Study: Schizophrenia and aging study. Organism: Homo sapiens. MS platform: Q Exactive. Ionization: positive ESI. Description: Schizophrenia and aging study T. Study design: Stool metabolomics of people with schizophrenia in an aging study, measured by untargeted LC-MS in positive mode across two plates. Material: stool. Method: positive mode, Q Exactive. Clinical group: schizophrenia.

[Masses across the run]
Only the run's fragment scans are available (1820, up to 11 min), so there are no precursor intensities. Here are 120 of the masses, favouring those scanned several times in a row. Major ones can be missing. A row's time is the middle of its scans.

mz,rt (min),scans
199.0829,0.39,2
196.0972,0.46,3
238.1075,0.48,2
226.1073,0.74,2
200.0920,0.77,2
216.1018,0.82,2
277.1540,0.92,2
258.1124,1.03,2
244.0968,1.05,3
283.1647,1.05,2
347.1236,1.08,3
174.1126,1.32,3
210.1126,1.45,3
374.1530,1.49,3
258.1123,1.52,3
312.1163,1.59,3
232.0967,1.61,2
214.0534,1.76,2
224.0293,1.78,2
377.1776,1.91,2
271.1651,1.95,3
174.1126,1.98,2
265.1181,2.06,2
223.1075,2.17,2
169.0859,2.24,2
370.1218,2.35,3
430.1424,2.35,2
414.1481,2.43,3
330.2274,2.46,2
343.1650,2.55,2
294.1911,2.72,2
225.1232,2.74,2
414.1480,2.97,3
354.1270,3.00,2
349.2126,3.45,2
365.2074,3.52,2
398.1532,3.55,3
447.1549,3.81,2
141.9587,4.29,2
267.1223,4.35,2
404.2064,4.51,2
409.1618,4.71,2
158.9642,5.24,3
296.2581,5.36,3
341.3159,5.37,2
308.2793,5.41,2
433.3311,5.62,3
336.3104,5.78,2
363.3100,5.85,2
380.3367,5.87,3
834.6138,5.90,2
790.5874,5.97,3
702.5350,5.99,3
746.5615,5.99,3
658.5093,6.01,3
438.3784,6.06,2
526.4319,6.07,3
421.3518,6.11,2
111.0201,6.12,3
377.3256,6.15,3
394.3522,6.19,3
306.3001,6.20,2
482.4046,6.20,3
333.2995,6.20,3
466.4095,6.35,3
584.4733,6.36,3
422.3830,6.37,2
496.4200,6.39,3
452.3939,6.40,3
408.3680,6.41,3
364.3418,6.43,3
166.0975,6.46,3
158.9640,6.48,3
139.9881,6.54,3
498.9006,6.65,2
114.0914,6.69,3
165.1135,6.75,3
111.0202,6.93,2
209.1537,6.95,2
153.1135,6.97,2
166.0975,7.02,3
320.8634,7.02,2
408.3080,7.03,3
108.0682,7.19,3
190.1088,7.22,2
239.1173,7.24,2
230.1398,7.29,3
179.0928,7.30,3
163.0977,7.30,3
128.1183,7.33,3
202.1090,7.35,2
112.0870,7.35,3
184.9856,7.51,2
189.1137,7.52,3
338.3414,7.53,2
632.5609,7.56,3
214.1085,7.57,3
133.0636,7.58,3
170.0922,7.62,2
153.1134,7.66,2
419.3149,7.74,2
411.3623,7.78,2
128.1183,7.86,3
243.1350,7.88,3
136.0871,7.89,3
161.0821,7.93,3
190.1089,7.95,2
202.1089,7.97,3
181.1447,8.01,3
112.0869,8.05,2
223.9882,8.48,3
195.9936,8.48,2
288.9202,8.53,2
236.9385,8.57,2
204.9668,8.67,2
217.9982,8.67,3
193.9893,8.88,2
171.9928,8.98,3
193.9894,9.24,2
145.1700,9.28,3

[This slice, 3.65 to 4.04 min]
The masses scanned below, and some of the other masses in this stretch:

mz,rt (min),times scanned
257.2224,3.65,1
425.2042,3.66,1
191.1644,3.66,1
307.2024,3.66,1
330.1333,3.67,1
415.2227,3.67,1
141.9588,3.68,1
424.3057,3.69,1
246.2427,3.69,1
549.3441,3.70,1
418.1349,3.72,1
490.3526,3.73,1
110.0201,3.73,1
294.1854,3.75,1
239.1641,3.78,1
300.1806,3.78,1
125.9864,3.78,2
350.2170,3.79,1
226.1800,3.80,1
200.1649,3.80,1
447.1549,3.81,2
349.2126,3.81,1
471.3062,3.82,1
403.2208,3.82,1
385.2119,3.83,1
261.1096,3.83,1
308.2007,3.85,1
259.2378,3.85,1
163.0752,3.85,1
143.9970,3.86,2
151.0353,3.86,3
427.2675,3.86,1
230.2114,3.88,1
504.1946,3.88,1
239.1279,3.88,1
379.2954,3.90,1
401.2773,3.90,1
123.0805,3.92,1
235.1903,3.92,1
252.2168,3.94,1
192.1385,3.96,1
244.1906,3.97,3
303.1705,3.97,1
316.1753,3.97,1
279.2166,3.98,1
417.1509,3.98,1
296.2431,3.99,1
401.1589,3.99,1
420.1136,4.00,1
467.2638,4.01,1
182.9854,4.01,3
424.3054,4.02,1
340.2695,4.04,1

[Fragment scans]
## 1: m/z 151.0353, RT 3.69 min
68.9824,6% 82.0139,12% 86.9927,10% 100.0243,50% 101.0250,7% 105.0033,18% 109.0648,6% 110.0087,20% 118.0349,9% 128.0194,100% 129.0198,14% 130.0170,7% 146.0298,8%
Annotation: Reads as magnesium adduct ion (MgC5H7N2O2+).

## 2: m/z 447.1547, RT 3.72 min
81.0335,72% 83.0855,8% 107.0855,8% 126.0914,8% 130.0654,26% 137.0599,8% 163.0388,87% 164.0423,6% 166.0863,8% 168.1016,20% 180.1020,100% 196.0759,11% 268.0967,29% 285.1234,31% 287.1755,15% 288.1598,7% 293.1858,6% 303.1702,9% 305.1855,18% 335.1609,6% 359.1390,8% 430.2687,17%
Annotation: Assigned product ions: 180.1020 C10H14NO2+, 163.0388 C9H7O3+, 81.0335 C5H5O+. Best ion formula, uncertain: C25H23N2O6+.

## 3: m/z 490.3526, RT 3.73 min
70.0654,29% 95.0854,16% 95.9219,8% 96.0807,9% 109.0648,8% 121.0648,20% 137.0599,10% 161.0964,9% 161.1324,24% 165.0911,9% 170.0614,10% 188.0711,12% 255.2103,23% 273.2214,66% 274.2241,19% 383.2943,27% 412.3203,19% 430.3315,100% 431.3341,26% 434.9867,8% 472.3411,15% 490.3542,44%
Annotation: Fragments: 430.3315 C27H44NO3+, 273.2214 C19H29O+, 70.0654 C4H8N+. Composition C29H48NO5+; not identified further. Likely class: Steroids and steroid derivatives.

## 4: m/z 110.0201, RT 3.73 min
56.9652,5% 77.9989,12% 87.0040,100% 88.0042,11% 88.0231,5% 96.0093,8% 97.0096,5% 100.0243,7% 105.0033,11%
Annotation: Reads as inorganic or metal-containing ion.

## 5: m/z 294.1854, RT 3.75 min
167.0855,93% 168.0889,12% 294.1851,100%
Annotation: Best ion formula, uncertain: C20H24NO+. This scan alone may not settle the call.

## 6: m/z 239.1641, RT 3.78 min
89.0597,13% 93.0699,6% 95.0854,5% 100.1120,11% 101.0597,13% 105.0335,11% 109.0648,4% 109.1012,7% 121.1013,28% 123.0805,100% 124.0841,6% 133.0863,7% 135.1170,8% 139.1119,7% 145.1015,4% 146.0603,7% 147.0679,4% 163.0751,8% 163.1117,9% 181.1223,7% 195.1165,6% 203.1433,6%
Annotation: Fragment formulas: 123.0805 C8H11O+, 121.1013 C9H13+. Ion C14H23O3+, likely [M+H]+ of C14H22O3; structure open.

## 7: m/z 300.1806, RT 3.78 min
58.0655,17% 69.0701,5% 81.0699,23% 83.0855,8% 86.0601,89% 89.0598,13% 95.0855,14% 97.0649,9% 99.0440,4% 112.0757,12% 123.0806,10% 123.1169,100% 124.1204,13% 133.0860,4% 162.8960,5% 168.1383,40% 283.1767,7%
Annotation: Fragment formulas: 123.1169 C9H15+, 86.0601 C4H8NO+. Composition C15H26NO5+; not identified further.

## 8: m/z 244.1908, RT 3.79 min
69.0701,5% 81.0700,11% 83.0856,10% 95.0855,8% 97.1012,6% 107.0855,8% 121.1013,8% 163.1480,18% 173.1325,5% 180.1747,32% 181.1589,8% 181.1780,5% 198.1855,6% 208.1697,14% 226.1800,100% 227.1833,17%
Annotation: Fragment formulas: 226.1800 C13H24NO2+, 180.1747 C12H22N+. Ion C13H26NO3+, likely [M+H]+ of C13H25NO3; structure open. Likely class: Fatty Acyls.
Possible structures for C13H25NO3 [M+H]+ (probability):
0.21 13-amino-13-oxotridecanoic acid, NC(=O)CCCCCCCCCCCC(=O)O (in silico)
0.79 other

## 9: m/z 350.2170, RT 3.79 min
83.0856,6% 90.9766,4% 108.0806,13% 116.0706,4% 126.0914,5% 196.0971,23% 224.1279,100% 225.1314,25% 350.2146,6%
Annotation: Best ion formula, uncertain: C16H32NO7+. The call may need more than this one scan. Some main peaks are unassigned, so the spectrum may be mixed.

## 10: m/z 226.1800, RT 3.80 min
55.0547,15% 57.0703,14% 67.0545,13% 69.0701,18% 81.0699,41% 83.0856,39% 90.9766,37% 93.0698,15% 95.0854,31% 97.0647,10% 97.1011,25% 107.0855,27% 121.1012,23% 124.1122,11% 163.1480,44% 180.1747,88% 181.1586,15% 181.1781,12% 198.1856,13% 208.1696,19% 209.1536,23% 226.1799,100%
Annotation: Assigned ions: 180.1747 C12H22N+, 163.1480 C12H19+, 81.0699 C6H9+. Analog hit: FA 13:1;O2 | [M+H-H2O]+ | delta -0.9840 | +HN -O. 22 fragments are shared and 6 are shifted. Ion formula C13H24NO2+. Likely change: O replaced by NH (such as acid to amide). The formula is firmer than the structure.

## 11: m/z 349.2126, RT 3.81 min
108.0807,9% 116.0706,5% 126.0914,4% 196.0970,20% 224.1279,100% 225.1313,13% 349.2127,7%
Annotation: By mass alone: 116.0706 C5H10NO2+, 108.0807 C7H10N+. Formula candidates: C19H29N2O4+, score 0.36.

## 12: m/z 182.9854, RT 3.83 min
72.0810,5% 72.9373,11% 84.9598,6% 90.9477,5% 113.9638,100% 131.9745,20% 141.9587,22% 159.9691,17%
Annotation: Reads as inorganic or metal-containing ion.

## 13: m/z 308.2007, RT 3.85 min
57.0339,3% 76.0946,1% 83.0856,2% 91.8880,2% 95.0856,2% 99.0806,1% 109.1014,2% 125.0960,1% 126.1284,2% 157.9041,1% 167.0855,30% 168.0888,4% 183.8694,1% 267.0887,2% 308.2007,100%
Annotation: Fragment formulas: 167.0855 C13H11+, 57.0339 C3H5O+. Composition C21H26NO+; not identified further. Likely class: Benzene and substituted derivatives.

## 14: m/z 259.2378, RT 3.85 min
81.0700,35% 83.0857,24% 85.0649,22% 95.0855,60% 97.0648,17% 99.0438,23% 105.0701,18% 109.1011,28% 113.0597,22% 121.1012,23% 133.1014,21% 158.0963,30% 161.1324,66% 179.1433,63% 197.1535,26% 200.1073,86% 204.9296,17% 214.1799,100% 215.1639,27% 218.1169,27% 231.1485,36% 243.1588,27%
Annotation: Precursor loses C2H7N to 214.1799. By mass alone: 109.1011 C8H13+, 95.0855 C7H11+, 85.0649 C5H9O+, 83.0857 C6H11+, 81.0700 C6H9+.

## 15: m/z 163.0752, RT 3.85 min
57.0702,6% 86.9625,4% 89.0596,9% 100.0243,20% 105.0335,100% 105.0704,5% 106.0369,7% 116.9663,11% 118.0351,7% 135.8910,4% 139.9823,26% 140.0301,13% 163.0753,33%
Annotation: Composition C10H11O2+; not identified further. Possibly formed in the source.

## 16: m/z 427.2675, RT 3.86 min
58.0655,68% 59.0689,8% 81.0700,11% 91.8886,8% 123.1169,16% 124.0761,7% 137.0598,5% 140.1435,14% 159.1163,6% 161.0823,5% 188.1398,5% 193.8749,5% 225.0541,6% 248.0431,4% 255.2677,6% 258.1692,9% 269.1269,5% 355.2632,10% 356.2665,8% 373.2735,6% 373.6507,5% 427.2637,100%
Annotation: By mass alone: 140.1435 C9H18N+, 124.0761 C7H10NO+, 123.1169 C9H15+, 81.0700 C6H9+, 58.0655 C3H8N+.

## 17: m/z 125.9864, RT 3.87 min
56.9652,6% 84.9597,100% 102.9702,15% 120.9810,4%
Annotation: Reads as calcium adduct ion (CaC3H4NO2+).

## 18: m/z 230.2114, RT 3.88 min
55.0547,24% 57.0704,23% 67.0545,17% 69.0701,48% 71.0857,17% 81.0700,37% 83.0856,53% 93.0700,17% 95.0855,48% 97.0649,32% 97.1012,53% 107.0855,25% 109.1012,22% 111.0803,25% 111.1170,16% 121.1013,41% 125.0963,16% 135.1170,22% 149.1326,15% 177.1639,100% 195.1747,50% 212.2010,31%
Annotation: Composition C13H28NO2+; not identified further. Likely class: Fatty Acyls.

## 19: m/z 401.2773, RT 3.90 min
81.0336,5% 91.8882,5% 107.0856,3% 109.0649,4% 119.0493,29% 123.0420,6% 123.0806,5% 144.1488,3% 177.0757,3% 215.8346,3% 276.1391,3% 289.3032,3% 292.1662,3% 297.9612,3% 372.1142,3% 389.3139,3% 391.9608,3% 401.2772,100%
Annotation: Ion C22H38N2NaO3+, likely [M+Na]+ of C22H38N2O3; structure open. Another ion of the same compound would help confirm this.

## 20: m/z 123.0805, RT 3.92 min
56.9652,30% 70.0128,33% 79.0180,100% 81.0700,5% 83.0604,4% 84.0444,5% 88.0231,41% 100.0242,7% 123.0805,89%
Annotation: Fragment formulas: 81.0700 C6H9+, 79.0180 C5H3O+. Ion C8H11O+, likely [M+H]+ of C8H10O; structure open.

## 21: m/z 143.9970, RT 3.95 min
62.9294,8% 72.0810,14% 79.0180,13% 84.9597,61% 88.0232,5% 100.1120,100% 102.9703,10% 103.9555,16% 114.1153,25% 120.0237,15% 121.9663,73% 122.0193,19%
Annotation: By mass alone: 79.0180 C5H3O+.

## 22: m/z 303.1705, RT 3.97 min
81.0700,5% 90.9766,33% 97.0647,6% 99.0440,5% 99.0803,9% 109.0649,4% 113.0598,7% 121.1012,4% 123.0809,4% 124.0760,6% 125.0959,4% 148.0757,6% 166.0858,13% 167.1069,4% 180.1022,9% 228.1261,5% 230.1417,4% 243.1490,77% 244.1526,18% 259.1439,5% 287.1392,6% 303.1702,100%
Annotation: Precursor loses C2H4O2 to 243.1490. Fragments: 243.1490 C15H19N2O+, 166.0858 C9H12NO2+. Ion C17H23N2O3+, likely [M+H]+ of C17H22N2O3; structure open.
Possible structures for C17H22N2O3 [M+H]+ (probability):
0.28 CCC1=C(C)C(=O)NC1=Cc1[nH]c(C)c(CCC(=O)O)c1C
0.72 other

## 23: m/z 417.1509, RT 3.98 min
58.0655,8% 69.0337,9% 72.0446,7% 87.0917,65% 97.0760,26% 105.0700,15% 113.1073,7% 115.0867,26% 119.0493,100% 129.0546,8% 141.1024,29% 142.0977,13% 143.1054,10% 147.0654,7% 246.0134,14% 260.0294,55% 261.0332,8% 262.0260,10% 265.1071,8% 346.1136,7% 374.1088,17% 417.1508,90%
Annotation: By mass alone: 141.1024 C7H13N2O+, 115.0867 C5H11N2O+, 105.0700 C8H9+, 97.0760 C5H9N2+, 87.0917 C4H11N2+. Formula candidates: C18H21N6O6+, score 0.14.

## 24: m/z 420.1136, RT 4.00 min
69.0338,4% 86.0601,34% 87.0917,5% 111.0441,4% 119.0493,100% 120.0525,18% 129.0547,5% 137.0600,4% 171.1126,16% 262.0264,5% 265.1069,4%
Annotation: By mass alone: 171.1126 C8H15N2O2+, 129.0547 C6H9O3+, 86.0601 C4H8NO+.

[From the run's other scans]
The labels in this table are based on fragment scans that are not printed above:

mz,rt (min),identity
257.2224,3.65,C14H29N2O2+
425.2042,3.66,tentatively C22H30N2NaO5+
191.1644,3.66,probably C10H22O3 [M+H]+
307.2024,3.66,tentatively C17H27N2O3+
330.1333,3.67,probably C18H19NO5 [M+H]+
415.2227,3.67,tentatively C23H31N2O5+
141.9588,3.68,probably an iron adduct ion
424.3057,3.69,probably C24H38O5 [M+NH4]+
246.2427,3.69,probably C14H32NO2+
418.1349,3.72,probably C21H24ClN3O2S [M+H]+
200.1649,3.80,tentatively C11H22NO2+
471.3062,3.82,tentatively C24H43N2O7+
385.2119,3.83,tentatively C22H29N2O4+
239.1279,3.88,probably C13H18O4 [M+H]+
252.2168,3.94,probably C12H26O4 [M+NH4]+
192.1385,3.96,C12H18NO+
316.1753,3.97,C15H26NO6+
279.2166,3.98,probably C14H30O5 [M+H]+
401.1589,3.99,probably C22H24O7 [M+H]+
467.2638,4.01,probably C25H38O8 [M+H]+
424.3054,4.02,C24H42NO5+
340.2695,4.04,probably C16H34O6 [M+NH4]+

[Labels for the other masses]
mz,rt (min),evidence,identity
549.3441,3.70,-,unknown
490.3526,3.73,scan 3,C29H48NO5+
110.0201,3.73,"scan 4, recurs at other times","probably an inorganic or metal-containing ion (perhaps background, or a peak's tail)"
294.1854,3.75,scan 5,tentatively C20H24NO+
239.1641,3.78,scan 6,probably C14H22O3 [M+H]+
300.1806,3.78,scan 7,C15H26NO5+
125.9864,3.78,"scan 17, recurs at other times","probably a calcium adduct ion (perhaps background, or a peak's tail)"
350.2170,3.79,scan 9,tentatively C16H32NO7+ (the spectrum may be mixed)
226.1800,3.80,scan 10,C13H24NO2+
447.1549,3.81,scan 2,tentatively C25H23N2O6+
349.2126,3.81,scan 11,unknown
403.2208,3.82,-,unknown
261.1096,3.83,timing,probably [M+Na]+ of the molecule that gives 239.1279 (C13H18O4)
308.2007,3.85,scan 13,C21H26NO+
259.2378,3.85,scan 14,unknown
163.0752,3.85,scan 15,C10H11O2+
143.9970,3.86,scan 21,unknown
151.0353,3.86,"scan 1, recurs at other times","probably a magnesium adduct ion (perhaps background, or a peak's tail)"
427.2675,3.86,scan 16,unknown
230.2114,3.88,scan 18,C13H28NO2+
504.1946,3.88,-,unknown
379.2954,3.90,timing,probably [M+H]+ of the molecule that gives 401.2773 (C22H38N2O3)
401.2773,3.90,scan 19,probably C22H38N2O3 [M+Na]+
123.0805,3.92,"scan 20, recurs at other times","probably C8H10O [M+H]+ (perhaps background, or a peak's tail)"
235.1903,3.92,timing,probably [M+H]+ of the molecule that gives 252.2168 (C12H26O4)
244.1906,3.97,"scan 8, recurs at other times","probably C13H25NO3 [M+H]+ (perhaps background, or a peak's tail)"
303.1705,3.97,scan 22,probably C17H22N2O3 [M+H]+
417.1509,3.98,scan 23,unknown
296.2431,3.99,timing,probably [M+NH4]+ of the molecule that gives 279.2166 (C14H30O5)
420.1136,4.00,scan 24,unknown
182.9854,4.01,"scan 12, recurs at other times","probably an inorganic or metal-containing ion (perhaps background, or a peak's tail)"

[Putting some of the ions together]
- At 3.88 min, 2 masses probably come from one molecule, C13H18O4: 239.1279 [M+H]+ and 261.1096 [M+Na]+.
- At 3.90 min, 2 masses probably come from one molecule, C22H38N2O3: 401.2773 [M+Na]+ and 379.2954 [M+H]+.
- At 3.94 min, 2 masses probably come from one molecule, C12H26O4: 252.2168 [M+NH4]+ and 235.1903 [M+H]+.
- At 3.98 min, 2 masses probably come from one molecule, C14H30O5: 279.2166 [M+H]+ and 296.2431 [M+NH4]+.